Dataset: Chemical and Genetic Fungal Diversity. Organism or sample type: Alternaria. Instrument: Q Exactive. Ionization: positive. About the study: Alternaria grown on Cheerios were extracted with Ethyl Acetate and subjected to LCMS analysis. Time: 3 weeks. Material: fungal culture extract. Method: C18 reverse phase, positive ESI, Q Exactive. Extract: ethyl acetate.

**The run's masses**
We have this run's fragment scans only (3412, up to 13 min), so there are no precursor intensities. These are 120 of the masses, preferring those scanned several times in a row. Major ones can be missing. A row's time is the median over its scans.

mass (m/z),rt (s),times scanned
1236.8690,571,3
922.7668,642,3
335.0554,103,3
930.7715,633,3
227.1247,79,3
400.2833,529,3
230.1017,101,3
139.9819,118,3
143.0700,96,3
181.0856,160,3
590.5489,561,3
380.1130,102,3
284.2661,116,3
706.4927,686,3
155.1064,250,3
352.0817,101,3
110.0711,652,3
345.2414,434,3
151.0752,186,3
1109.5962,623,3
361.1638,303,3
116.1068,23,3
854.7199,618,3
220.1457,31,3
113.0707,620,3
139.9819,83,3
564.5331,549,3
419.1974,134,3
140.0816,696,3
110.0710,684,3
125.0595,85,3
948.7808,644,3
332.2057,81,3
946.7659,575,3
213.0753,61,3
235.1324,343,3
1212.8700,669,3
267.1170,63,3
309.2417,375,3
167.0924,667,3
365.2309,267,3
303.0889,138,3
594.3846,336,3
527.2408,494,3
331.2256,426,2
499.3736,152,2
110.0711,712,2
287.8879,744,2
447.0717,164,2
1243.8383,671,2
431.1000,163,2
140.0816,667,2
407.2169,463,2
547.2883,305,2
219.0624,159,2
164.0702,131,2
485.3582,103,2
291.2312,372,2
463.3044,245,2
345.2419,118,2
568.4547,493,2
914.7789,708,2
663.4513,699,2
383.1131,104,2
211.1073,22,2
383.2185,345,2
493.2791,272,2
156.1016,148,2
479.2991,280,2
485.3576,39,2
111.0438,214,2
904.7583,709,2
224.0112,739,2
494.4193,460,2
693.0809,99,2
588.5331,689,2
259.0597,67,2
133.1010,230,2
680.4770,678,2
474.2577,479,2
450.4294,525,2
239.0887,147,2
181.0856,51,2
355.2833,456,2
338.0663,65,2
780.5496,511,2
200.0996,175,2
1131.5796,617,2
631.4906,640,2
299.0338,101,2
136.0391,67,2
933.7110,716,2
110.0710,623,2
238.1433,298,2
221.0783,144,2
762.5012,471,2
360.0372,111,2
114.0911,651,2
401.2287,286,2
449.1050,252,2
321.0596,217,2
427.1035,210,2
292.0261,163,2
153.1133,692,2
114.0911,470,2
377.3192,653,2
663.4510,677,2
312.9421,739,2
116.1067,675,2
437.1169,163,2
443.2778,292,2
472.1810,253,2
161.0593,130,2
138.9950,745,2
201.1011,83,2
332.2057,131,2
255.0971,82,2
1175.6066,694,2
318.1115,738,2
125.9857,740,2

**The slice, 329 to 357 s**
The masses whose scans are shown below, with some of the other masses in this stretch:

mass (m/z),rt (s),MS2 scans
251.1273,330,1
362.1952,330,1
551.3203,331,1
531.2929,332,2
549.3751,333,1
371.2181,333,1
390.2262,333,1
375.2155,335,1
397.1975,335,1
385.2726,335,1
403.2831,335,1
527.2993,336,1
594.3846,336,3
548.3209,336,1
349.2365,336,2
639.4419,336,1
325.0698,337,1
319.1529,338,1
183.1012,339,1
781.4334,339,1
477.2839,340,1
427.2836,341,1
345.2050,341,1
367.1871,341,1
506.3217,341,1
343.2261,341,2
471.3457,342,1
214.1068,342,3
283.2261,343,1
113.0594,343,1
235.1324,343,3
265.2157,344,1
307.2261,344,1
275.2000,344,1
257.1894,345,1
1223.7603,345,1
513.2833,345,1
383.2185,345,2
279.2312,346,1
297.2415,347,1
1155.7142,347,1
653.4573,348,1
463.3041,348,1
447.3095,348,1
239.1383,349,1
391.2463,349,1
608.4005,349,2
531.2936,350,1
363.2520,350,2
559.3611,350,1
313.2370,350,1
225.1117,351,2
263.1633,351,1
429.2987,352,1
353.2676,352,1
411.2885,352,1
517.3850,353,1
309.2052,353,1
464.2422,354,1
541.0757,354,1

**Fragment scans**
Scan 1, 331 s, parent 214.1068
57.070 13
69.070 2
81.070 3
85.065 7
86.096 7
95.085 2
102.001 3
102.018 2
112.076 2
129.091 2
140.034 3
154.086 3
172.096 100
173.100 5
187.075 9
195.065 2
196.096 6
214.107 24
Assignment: Composition C10H16NO4+; not identified further. Estimated probability 1.00.
Peak formulas, by exact mass: 214.107: C10H16NO4+ precursor | 196.096: C10H14NO3+ loss of H2O | 172.096: C8H14NO3+ loss of C2H2O | 86.096: C5H12N+ loss of C5H4O4 | 85.065: C5H9O+ loss of C5H7NO3 | 57.070: C4H9+ loss of C6H7NO4

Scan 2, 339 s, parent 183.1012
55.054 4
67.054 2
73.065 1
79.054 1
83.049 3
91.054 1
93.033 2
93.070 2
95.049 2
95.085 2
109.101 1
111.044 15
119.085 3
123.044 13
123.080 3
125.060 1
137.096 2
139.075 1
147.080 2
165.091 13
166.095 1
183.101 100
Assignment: Composition C10H15O3+; not identified further. Estimated probability 1.00.
Peak formulas, by exact mass: 183.101: C10H15O3+ precursor | 165.091: C10H13O2+ loss of H2O | 147.080: C10H11O+ loss of 2 H2O | 139.075: C8H11O2+ loss of C2H4O | 137.096: C9H13O+ loss of CH2O2 | 125.060: C7H9O2+ loss of C3H6O | 123.080: C8H11O+ loss of C2H4O2 | 123.044: C7H7O2+ loss of C3H8O | 119.085: C9H11+ loss of CH2O2 + H2O | 111.044: C6H7O2+ loss of C4H8O | 109.101: C8H13+ loss of C2H2O3 | 95.085: C7H11+ loss of C3H4O3 | 95.049: C6H7O+ loss of C4H8O2 | 93.070: C7H9+ loss of C3H6O3 | 93.033: C6H5O+ loss of C4H10O2 | 91.054: C7H7+ loss of C3H8O3 | 83.049: C5H7O+ loss of C5H8O2 | 79.054: C6H7+ loss of C4H8O3 | 73.065: C4H9O+ loss of C6H6O2 | 67.054: C5H7+ loss of C5H8O3 | 55.054: C4H7+ loss of C6H8O3

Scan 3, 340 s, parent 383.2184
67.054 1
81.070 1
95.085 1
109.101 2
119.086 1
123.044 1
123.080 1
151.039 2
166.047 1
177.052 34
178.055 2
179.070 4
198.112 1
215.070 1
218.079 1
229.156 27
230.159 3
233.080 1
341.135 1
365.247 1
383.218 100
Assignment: Likely formula C22H32O4 ([M+Na]+, ion C22H32NaO4+). Estimated probability 0.95. Likely class: Prenol lipids.
Peak formulas, by exact mass: 383.218: C22H32NaO4+ precursor | 233.080: C13H13O4+ loss of C9H19Na | 229.156: C14H22NaO+ loss of C8H10O3 | 179.070: C10H11O3+ | 177.052: C8H10NaO3+ | 151.039: C8H7O3+ | 109.101: C8H13+

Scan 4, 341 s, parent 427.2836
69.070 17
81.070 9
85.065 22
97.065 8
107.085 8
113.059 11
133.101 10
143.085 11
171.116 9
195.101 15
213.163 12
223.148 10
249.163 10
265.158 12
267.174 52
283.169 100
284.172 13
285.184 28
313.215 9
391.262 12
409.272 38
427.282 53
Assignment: Composition C27H39O4+; not identified further. Estimated probability 1.00.
Peak formulas, by exact mass: 427.282: C27H39O4+ precursor | 409.272: C27H37O3+ loss of H2O | 391.262: C27H35O2+ loss of 2 H2O | 313.215: C21H29O2+ loss of C6H10O2 | 285.184: C19H25O2+ loss of C8H14O2 | 283.169: C19H23O2+ loss of C8H16O2 | 267.174: C19H23O+ loss of C8H16O3 | 265.158: C19H21O+ loss of C8H18O3 | 249.163: C19H21+ loss of C8H18O4 | 223.148: C17H19+ | 213.163: C16H21+ | 195.101: C11H15O3+ | 171.116: C13H15+ | 143.085: C11H11+ | 133.101: C10H13+ | 113.059: C6H9O2+ | 107.085: C8H11+ | 97.065: C6H9O+ | 85.065: C5H9O+ | 81.070: C6H9+ | 69.070: C5H9+

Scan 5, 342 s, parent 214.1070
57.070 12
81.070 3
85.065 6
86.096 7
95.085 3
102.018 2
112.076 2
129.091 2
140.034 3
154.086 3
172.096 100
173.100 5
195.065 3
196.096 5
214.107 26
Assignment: Composition C10H16NO4+; not identified further. Estimated probability 1.00.
Peak formulas, by exact mass: 214.107: C10H16NO4+ precursor | 196.096: C10H14NO3+ loss of H2O | 172.096: C8H14NO3+ loss of C2H2O | 86.096: C5H12N+ loss of C5H4O4 | 85.065: C5H9O+ loss of C5H7NO3 | 57.070: C4H9+ loss of C6H7NO4

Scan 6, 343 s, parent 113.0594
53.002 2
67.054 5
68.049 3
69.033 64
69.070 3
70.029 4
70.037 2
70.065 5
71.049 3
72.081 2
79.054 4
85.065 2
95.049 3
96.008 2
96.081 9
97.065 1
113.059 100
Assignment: Composition C6H9O2+; not identified further. Possibly formed in the source. Estimated probability 1.00.
Peak formulas, by exact mass: 113.059: C6H9O2+ precursor | 95.049: C6H7O+ loss of H2O | 71.049: C4H7O+ loss of C2H2O | 69.070: C5H9+ loss of CO2 | 69.033: C4H5O+ loss of C2H4O | 67.054: C5H7+ loss of CH2O2

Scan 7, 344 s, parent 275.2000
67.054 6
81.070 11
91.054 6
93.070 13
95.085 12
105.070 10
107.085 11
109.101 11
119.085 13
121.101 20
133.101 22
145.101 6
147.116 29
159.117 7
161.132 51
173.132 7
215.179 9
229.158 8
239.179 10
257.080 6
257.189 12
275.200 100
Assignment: Composition C18H27O2+; not identified further. Estimated probability 1.00. Likely class: Fatty Acyls.
Peak formulas, by exact mass: 275.200: C18H27O2+ precursor | 257.189: C18H25O+ loss of H2O | 239.179: C18H23+ loss of 2 H2O | 229.158: C16H21O+ loss of C2H6O | 215.179: C16H23+ loss of C2H4O2 | 173.132: C13H17+ loss of C5H10O2 | 161.132: C12H17+ loss of C6H10O2 | 159.117: C12H15+ loss of C6H12O2 | 147.116: C11H15+ loss of C7H12O2 | 145.101: C11H13+ loss of C7H14O2 | 133.101: C10H13+ loss of C8H14O2 | 119.085: C9H11+ loss of C9H16O2 | 109.101: C8H13+ loss of C10H14O2 | 107.085: C8H11+ loss of C10H16O2 | 105.070: C8H9+ loss of C10H18O2 | 95.085: C7H11+ loss of C11H16O2 | 93.070: C7H9+ loss of C11H18O2 | 91.054: C7H7+ loss of C11H20O2 | 81.070: C6H9+ loss of C12H18O2 | 67.054: C5H7+

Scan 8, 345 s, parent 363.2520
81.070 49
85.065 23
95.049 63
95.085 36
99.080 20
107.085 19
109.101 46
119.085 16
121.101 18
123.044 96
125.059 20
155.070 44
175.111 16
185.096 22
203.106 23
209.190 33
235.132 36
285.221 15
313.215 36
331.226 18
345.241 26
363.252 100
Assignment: Composition C22H35O4+; not identified further. Estimated probability 1.00. Likely class: Prenol lipids.
Peak formulas, by exact mass: 363.252: C22H35O4+ precursor | 345.241: C22H33O3+ loss of H2O | 331.226: C21H31O3+ loss of CH4O | 313.215: C21H29O2+ | 285.221: C20H29O+ loss of C2H6O3 | 235.132: C14H19O3+ loss of C8H16O | 209.190: C14H25O+ loss of C8H10O3 | 203.106: C13H15O2+ loss of C9H20O2 | 185.096: C13H13O+ | 175.111: C12H15O+ loss of C10H20O3 | 155.070: C8H11O3+ | 125.059: C7H9O2+ | 123.044: C7H7O2+ | 119.085: C9H11+ | 109.101: C8H13+ | 107.085: C8H11+ | 99.080: C6H11O+ | 95.085: C7H11+ | 95.049: C6H7O+ | 85.065: C5H9O+ | 81.070: C6H9+

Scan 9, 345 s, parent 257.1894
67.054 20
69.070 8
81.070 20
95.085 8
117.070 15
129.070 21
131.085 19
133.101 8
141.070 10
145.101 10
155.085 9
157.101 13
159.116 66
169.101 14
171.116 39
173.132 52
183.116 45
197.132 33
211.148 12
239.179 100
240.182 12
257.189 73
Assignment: Composition C18H25O+; not identified further. Estimated probability 1.00.
Peak formulas, by exact mass: 257.189: C18H25O+ precursor | 239.179: C18H23+ loss of H2O | 211.148: C16H19+ loss of C2H6O | 197.132: C15H17+ loss of C3H8O | 183.116: C14H15+ loss of C4H10O | 173.132: C13H17+ loss of C5H8O | 171.116: C13H15+ loss of C5H10O | 169.101: C13H13+ loss of C5H12O | 159.116: C12H15+ loss of C6H10O | 157.101: C12H13+ loss of C6H12O | 155.085: C12H11+ loss of C6H14O | 145.101: C11H13+ loss of C7H12O | 141.070: C11H9+ loss of C7H16O | 133.101: C10H13+ loss of C8H12O | 131.085: C10H11+ loss of C8H14O | 129.070: C10H9+ loss of C8H16O | 117.070: C9H9+ loss of C9H16O | 95.085: C7H11+ loss of C11H14O | 81.070: C6H9+ loss of C12H16O | 69.070: C5H9+ loss of C13H16O | 67.054: C5H7+ loss of C13H18O

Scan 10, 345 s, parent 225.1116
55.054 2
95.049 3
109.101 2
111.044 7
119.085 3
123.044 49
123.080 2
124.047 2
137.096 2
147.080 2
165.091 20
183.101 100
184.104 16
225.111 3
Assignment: Likely formula C12H16O4 ([M+H]+, ion C12H17O4+). Estimated probability 0.99.
Peak formulas, by exact mass: 225.111: C12H17O4+ precursor | 183.101: C10H15O3+ loss of C2H2O | 165.091: C10H13O2+ loss of C2H4O2 | 123.044: C7H7O2+ loss of C5H10O2 | 111.044: C6H7O2+ loss of C6H10O2

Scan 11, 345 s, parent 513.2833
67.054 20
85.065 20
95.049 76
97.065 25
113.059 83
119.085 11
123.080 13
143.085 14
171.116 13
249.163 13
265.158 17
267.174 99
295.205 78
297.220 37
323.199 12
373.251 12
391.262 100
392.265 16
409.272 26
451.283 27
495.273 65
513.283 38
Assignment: Composition C30H41O7+; not identified further. Estimated probability 0.97.
Peak formulas, by exact mass: 513.283: C30H41O7+ precursor | 495.273: C30H39O6+ loss of H2O | 451.283: C29H39O4+ loss of CH2O3 | 409.272: C27H37O3+ loss of C3H4O4 | 391.262: C27H35O2+ loss of C3H6O5 | 373.251: C27H33O+ loss of C3H8O6 | 323.199: C22H27O2+ loss of C8H14O5 | 297.220: C21H29O+ | 295.205: C21H27O+ | 267.174: C19H23O+ | 265.158: C19H21O+ | 249.163: C19H21+ | 171.116: C13H15+ | 143.085: C11H11+ | 123.080: C8H11O+ | 119.085: C9H11+ | 113.059: C6H9O2+ | 97.065: C6H9O+ | 95.049: C6H7O+ | 85.065: C5H9O+ | 67.054: C5H7+

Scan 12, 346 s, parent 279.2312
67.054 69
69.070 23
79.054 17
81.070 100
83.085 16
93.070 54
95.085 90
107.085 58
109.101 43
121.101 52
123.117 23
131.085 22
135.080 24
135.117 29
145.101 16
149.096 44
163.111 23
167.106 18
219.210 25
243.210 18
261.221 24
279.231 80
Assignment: Composition C18H31O2+; not identified further. Estimated probability 1.00. Likely class: Fatty Acyls.
Peak formulas, by exact mass: 279.231: C18H31O2+ precursor | 261.221: C18H29O+ loss of H2O | 243.210: C18H27+ loss of 2 H2O | 219.210: C16H27+ loss of C2H4O2 | 167.106: C10H15O2+ loss of C8H16 | 163.111: C11H15O+ loss of C7H16O | 149.096: C10H13O+ loss of C8H18O | 145.101: C11H13+ | 135.117: C10H15+ loss of C8H16O2 | 135.080: C9H11O+ loss of C9H20O | 131.085: C10H11+ | 123.117: C9H15+ loss of C9H16O2 | 109.101: C8H13+ loss of C10H18O2 | 107.085: C8H11+ loss of C10H20O2 | 95.085: C7H11+ loss of C11H20O2 | 93.070: C7H9+ loss of C11H22O2 | 83.085: C6H11+ loss of C12H20O2 | 81.070: C6H9+ loss of C12H22O2 | 79.054: C6H7+ | 69.070: C5H9+ | 67.054: C5H7+

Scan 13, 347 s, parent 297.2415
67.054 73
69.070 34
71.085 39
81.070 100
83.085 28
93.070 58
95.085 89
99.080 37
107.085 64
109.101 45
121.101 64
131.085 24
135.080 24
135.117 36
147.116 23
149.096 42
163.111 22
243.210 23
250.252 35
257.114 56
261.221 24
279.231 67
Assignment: Composition C18H33O3+; not identified further. Estimated probability 1.00.
Peak formulas, by exact mass: 279.231: C18H31O2+ loss of H2O | 261.221: C18H29O+ loss of 2 H2O | 243.210: C18H27+ loss of 3 H2O | 163.111: C11H15O+ | 149.096: C10H13O+ | 147.116: C11H15+ | 135.117: C10H15+ loss of C8H18O3 | 135.080: C9H11O+ | 131.085: C10H11+ | 109.101: C8H13+ loss of C10H20O3 | 107.085: C8H11+ loss of C10H22O3 | 99.080: C6H11O+ loss of C12H22O2 | 95.085: C7H11+ | 93.070: C7H9+ | 83.085: C6H11+ | 81.070: C6H9+ | 71.085: C5H11+ | 69.070: C5H9+ | 67.054: C5H7+

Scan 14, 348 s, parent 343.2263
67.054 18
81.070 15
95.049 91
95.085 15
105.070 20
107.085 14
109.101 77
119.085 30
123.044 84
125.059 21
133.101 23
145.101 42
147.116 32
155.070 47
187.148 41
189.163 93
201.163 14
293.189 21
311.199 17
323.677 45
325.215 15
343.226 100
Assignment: Composition C22H31O3+; not identified further. Estimated probability 0.98. Likely class: Prenol lipids.
Peak formulas, by exact mass: 343.226: C22H31O3+ precursor | 325.215: C22H29O2+ loss of H2O | 311.199: C21H27O2+ loss of CH4O | 293.189: C21H25O+ | 201.163: C15H21+ loss of C7H10O3 | 189.163: C14H21+ loss of C8H10O3 | 187.148: C14H19+ loss of C8H12O3 | 155.070: C8H11O3+ loss of C14H20 | 147.116: C11H15+ loss of C11H16O3 | 145.101: C11H13+ loss of C11H18O3 | 133.101: C10H13+ | 125.059: C7H9O2+ | 123.044: C7H7O2+ | 119.085: C9H11+ | 109.101: C8H13+ | 107.085: C8H11+ | 105.070: C8H9+ | 95.085: C7H11+ | 95.049: C6H7O+ | 81.070: C6H9+ | 67.054: C5H7+

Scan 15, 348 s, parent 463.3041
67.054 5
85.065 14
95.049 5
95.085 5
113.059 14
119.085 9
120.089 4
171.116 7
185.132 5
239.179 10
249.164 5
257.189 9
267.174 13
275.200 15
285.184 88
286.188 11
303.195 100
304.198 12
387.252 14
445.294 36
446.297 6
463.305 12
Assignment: Composition C27H43O6+; not identified further. Estimated probability 1.00. Likely class: Steroids and steroid derivatives.
Peak formulas, by exact mass: 463.305: C27H43O6+ precursor | 445.294: C27H41O5+ loss of H2O | 387.252: C24H35O4+ loss of C3H8O2 | 303.195: C19H27O3+ loss of C8H16O3 | 285.184: C19H25O2+ loss of C8H18O4 | 275.200: C18H27O2+ loss of C9H16O4 | 257.189: C18H25O+ | 249.164: C19H21+ | 239.179: C18H23+ | 185.132: C14H17+ | 171.116: C13H15+ | 119.085: C9H11+ | 113.059: C6H9O2+ | 95.085: C7H11+ | 95.049: C6H7O+ | 85.065: C5H9O+ | 67.054: C5H7+

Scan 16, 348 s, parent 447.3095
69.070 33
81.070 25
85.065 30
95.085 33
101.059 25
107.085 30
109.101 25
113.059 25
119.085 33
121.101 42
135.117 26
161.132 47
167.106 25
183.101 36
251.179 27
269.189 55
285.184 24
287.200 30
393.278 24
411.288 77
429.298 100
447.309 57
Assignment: Composition C27H43O5+; not identified further. Estimated probability 0.98.
Peak formulas, by exact mass: 447.309: C27H43O5+ precursor | 429.298: C27H41O4+ loss of H2O | 411.288: C27H39O3+ loss of 2 H2O | 393.278: C27H37O2+ loss of 3 H2O | 287.200: C19H27O2+ loss of C8H16O3 | 285.184: C19H25O2+ loss of C8H18O3 | 269.189: C19H25O+ loss of C8H18O4 | 183.101: C10H15O3+ | 167.106: C10H15O2+ | 161.132: C12H17+ | 135.117: C10H15+ | 119.085: C9H11+ | 113.059: C6H9O2+ | 109.101: C8H13+ | 107.085: C8H11+ | 101.059: C5H9O2+ | 95.085: C7H11+ | 85.065: C5H9O+ | 81.070: C6H9+ | 69.070: C5H9+

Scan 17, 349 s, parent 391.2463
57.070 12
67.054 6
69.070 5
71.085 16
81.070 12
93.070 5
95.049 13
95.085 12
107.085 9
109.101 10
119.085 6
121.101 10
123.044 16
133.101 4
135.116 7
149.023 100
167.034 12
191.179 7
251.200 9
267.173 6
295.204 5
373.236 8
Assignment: Composition C23H35O5+; not identified further. Estimated probability 1.00.
Peak formulas, by exact mass: 373.236: C23H33O4+ loss of H2O | 295.204: C21H27O+ | 251.200: C16H27O2+ loss of C7H8O3 | 191.179: C14H23+ | 167.034: C8H7O4+ | 149.023: C8H5O3+ | 135.116: C10H15+ | 133.101: C10H13+ | 123.044: C7H7O2+ | 119.085: C9H11+ | 109.101: C8H13+ | 107.085: C8H11+ | 95.085: C7H11+ | 95.049: C6H7O+ | 93.070: C7H9+ | 81.070: C6H9+ | 71.085: C5H11+ | 69.070: C5H9+ | 67.054: C5H7+ | 57.070: C4H9+

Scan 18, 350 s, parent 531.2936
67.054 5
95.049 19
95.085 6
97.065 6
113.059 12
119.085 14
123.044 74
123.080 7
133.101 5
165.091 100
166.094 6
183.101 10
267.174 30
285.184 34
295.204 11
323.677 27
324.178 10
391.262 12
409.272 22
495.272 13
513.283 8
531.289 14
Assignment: Composition C30H43O8+; not identified further. Estimated probability 0.91.
Peak formulas, by exact mass: 531.289: C30H43O8+ precursor | 513.283: C30H41O7+ loss of H2O | 495.272: C30H39O6+ loss of 2 H2O | 409.272: C27H37O3+ loss of C3H6O5 | 391.262: C27H35O2+ loss of C3H8O6 | 295.204: C21H27O+ | 285.184: C19H25O2+ | 267.174: C19H23O+ | 183.101: C10H15O3+ | 165.091: C10H13O2+ | 133.101: C10H13+ | 123.080: C8H11O+ | 123.044: C7H7O2+ | 119.085: C9H11+ | 113.059: C6H9O2+ | 97.065: C6H9O+ | 95.085: C7H11+ | 95.049: C6H7O+ | 67.054: C5H7+

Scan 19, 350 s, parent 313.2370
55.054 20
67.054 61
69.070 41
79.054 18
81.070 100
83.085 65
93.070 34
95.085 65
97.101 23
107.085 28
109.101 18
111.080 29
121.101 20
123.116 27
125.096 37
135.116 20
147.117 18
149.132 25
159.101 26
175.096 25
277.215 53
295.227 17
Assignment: Level 3: related to FA 18:2;O, with +O (+15.9949 Da). (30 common, 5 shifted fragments) Formula C18H32O4, [M+H]+. Suggests an extra oxygen (hydroxylated or oxidized form). The scaffold is a hypothesis.
Peak formulas, by exact mass: 277.215: C18H29O2+ loss of 2 H2O | 149.132: C11H17+ loss of C7H16O4 | 147.117: C11H15+ | 135.116: C10H15+ loss of C8H18O4 | 125.096: C8H13O+ loss of C10H20O3 | 123.116: C9H15+ loss of C9H18O4 | 111.080: C7H11O+ | 109.101: C8H13+ | 107.085: C8H11+ | 97.101: C7H13+ | 95.085: C7H11+ | 93.070: C7H9+ | 83.085: C6H11+ | 81.070: C6H9+ | 79.054: C6H7+ | 69.070: C5H9+ | 67.054: C5H7+ | 55.054: C4H7+

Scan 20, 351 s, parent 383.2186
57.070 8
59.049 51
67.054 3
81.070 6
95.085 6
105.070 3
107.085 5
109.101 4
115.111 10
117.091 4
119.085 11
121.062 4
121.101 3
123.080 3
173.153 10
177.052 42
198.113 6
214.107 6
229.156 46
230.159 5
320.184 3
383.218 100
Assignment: Likely formula C22H32O4 ([M+Na]+, ion C22H32NaO4+). Estimated probability 0.98.
Peak formulas, by exact mass: 383.218: C22H32NaO4+ precursor | 229.156: C14H22NaO+ loss of C8H10O3 | 177.052: C8H10NaO3+ | 173.153: C10H21O2+ | 123.080: C8H11O+ | 121.062: C6H10NaO+ | 119.085: C9H11+ | 117.091: C6H13O2+ | 115.111: C7H15O+ | 109.101: C8H13+ | 107.085: C8H11+ | 105.070: C8H9+ | 95.085: C7H11+ | 81.070: C6H9+ | 67.054: C5H7+ | 59.049: C3H7O+ | 57.070: C4H9+

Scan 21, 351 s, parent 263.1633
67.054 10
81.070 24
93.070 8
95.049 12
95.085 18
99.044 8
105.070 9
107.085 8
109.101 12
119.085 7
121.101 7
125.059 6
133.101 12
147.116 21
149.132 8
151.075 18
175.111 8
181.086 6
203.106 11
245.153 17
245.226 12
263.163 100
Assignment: Composition C16H23O3+; not identified further. Estimated probability 1.00.
Peak formulas, by exact mass: 263.163: C16H23O3+ precursor | 245.153: C16H21O2+ loss of H2O | 203.106: C13H15O2+ loss of C3H8O | 181.086: C10H13O3+ loss of C6H10 | 175.111: C12H15O+ loss of C4H8O2 | 151.075: C9H11O2+ loss of C7H12O | 149.132: C11H17+ loss of C5H6O3 | 147.116: C11H15+ loss of C5H8O3 | 133.101: C10H13+ loss of C6H10O3 | 125.059: C7H9O2+ loss of C9H14O | 119.085: C9H11+ loss of C7H12O3 | 109.101: C8H13+ loss of C8H10O3 | 107.085: C8H11+ loss of C8H12O3 | 105.070: C8H9+ loss of C8H14O3 | 99.044: C5H7O2+ loss of C11H16O | 95.085: C7H11+ loss of C9H12O3 | 95.049: C6H7O+ loss of C10H16O2 | 93.070: C7H9+ loss of C9H14O3 | 81.070: C6H9+ loss of C10H14O3 | 67.054: C5H7+ loss of C11H16O3
Possible structures for C16H24O4 [M+H-H2O]+ (probability): CC1CCCC=CC2CC(O)CC2C(O)C=CC(=O)O1: 28% | not listed: 72%

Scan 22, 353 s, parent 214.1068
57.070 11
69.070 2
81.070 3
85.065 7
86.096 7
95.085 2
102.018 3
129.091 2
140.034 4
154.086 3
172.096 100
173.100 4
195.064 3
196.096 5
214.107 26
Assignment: Composition C10H16NO4+; not identified further. Estimated probability 1.00.
Peak formulas, by exact mass: 214.107: C10H16NO4+ precursor | 196.096: C10H14NO3+ loss of H2O | 172.096: C8H14NO3+ loss of C2H2O | 86.096: C5H12N+ loss of C5H4O4 | 85.065: C5H9O+ loss of C5H7NO3 | 57.070: C4H9+ loss of C6H7NO4

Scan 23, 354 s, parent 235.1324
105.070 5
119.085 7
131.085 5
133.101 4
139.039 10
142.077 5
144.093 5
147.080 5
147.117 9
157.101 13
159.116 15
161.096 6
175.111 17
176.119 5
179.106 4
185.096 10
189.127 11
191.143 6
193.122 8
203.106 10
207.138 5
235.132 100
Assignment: Composition C14H19O3+; not identified further. Estimated probability 1.00. Likely class: Pyrans.
Peak formulas, by exact mass: 235.132: C14H19O3+ precursor | 207.138: C13H19O2+ loss of CO | 203.106: C13H15O2+ loss of CH4O | 193.122: C12H17O2+ loss of C2H2O | 191.143: C13H19O+ loss of CO2 | 189.127: C13H17O+ loss of CH2O2 | 185.096: C13H13O+ | 179.106: C11H15O2+ loss of C3H4O | 176.119: C12H16O+• | 175.111: C12H15O+ loss of C2H4O2 | 161.096: C11H13O+ loss of C3H6O2 | 159.116: C12H15+ loss of C2H4O3 | 157.101: C12H13+ loss of C2H6O3 | 147.117: C11H15+ loss of C3H4O3 | 147.080: C10H11O+ loss of C4H8O2 | 144.093: C11H12+• | 142.077: C11H10+• | 139.039: C7H7O3+ loss of C7H12 | 133.101: C10H13+ loss of C4H6O3 | 131.085: C10H11+ loss of C4H8O3 | 119.085: C9H11+ loss of C5H8O3 | 105.070: C8H9+ loss of C6H10O3

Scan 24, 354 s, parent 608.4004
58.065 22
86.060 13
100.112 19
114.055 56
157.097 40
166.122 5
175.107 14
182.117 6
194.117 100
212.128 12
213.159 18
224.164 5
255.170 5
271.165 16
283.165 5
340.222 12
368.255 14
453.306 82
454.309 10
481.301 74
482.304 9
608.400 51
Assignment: Likely formula C31H53N5O7 ([M+H]+, ion C31H54N5O7+). Estimated probability 1.00. Likely class: Peptidomimetics.
Peak formulas, by exact mass: 608.400: C31H54N5O7+ precursor | 481.301: C24H41N4O6+ loss of C7H13NO | 453.306: C23H41N4O5+ loss of C8H13NO2 | 340.222: C17H30N3O4+ | 283.165: C14H23N2O4+ | 271.165: C13H23N2O4+ | 255.170: C13H23N2O3+ | 224.164: C13H22NO2+ | 213.159: C11H21N2O2+ | 212.128: C11H18NO3+ | 194.117: C11H16NO2+ | 182.117: C10H16NO2+ | 175.107: C7H15N2O3+ | 166.122: C10H16NO+ | 157.097: C7H13N2O2+ | 114.055: C5H8NO2+ | 100.112: C6H14N+ | 86.060: C4H8NO+ | 58.065: C3H8N+
Possible structures for C31H53N5O7 [M+H]+ (probability): CCC(C)C1NC(=O)C2CCCN2C(=O)C(C(C)CC)OC(=O)CCNC(=O)C(C)N(C)C(=O)C(C(C)CC)N(C)C1=O: 7% | CCC(C)C1N=C(O)C2CCCN2C(=O)C(CC(C)C)OC(=O)CCN=C(O)C(C)N(C)C(=O)C(C(C)CC)N(C)C1=O: 6% | not listed: 87%

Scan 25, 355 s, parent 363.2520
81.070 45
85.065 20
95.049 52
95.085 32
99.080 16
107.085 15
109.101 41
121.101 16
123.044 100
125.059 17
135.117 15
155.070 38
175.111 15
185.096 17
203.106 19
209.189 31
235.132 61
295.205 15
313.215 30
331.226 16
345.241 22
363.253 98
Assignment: Composition C22H35O4+; not identified further. Estimated probability 1.00. Likely class: Prenol lipids.
Peak formulas, by exact mass: 363.253: C22H35O4+ precursor | 345.241: C22H33O3+ loss of H2O | 331.226: C21H31O3+ loss of CH4O | 313.215: C21H29O2+ | 295.205: C21H27O+ | 235.132: C14H19O3+ loss of C8H16O | 209.189: C14H25O+ loss of C8H10O3 | 203.106: C13H15O2+ loss of C9H20O2 | 185.096: C13H13O+ | 175.111: C12H15O+ loss of C10H20O3 | 155.070: C8H11O3+ | 135.117: C10H15+ | 125.059: C7H9O2+ | 123.044: C7H7O2+ | 109.101: C8H13+ | 107.085: C8H11+ | 99.080: C6H11O+ | 95.085: C7H11+ | 95.049: C6H7O+ | 85.065: C5H9O+ | 81.070: C6H9+

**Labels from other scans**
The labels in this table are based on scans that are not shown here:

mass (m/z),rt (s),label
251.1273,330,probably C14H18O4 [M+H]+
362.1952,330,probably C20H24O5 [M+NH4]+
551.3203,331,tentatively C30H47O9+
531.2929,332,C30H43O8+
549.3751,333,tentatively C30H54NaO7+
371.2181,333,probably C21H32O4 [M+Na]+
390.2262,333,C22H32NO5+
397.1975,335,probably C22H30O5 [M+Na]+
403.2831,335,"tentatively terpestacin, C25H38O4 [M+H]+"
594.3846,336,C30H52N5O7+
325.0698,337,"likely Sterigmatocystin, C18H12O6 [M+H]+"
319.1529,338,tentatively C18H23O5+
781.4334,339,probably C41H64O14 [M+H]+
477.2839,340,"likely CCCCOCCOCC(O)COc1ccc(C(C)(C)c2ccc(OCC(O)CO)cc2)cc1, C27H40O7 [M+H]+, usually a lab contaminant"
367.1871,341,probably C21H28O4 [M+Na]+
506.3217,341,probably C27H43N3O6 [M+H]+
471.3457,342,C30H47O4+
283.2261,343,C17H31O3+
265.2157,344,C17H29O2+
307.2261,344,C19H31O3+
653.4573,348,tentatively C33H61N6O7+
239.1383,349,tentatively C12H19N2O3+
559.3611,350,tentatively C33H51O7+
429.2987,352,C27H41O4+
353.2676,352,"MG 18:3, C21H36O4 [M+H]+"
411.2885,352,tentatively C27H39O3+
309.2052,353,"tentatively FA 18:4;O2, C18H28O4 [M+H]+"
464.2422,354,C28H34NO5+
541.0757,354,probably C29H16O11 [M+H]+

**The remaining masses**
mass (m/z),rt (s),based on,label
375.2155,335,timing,probably [M+H]+ of the molecule that gives 397.1975 (C22H30O5)
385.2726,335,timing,probably [M+H-H2O]+ of the molecule that gives 403.2831 (tentatively terpestacin)
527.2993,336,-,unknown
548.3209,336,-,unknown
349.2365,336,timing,probably [M+H]+ of the molecule that gives 371.2181 (C21H32O4)
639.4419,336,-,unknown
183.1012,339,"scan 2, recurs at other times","C10H15O3+ (perhaps background, or a peak's tail)"
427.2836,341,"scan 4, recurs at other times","C27H39O4+ (perhaps background, or a peak's tail)"
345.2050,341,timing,probably [M+H]+ of the molecule that gives 367.1871 (C21H28O4)
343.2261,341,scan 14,C22H31O3+
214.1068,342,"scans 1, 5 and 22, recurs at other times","C10H16NO4+ (perhaps background, or a peak's tail)"
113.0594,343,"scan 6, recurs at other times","C6H9O2+ (perhaps background, or a peak's tail)"
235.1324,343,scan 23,C14H19O3+
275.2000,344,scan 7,C18H27O2+
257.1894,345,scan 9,C18H25O+
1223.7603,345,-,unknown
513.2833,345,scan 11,C30H41O7+
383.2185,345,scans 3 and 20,probably C22H32O4 [M+Na]+
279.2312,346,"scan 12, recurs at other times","C18H31O2+ (perhaps background, or a peak's tail)"
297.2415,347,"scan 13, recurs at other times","C18H33O3+ (perhaps background, or a peak's tail)"
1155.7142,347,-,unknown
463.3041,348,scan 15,C27H43O6+
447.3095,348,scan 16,C27H43O5+
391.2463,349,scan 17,C23H35O5+
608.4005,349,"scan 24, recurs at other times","probably C31H53N5O7 [M+H]+ (perhaps background, or a peak's tail)"
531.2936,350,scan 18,C30H43O8+
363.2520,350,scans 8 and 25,C22H35O4+
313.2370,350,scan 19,probably C18H32O4 [M+H]+
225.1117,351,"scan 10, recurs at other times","probably C12H16O4 [M+H]+ (perhaps background, or a peak's tail)"
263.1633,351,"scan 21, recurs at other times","C16H23O3+ (perhaps background, or a peak's tail)"
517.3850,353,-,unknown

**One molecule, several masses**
- At 333 s, 2 masses probably come from one molecule, C21H32O4: 371.2181 [M+Na]+ and 349.2365 [M+H]+.
- At 335 s, 2 masses probably come from one molecule, C22H30O5: 397.1975 [M+Na]+ and 375.2155 [M+H]+.
- At 335 s, 2 masses probably come from one molecule, tentatively terpestacin (C25H38O4): 403.2831 [M+H]+ and 385.2726 [M+H-H2O]+.
- At 341 s, 2 masses probably come from one molecule, C21H28O4: 367.1871 [M+Na]+ and 345.2050 [M+H]+.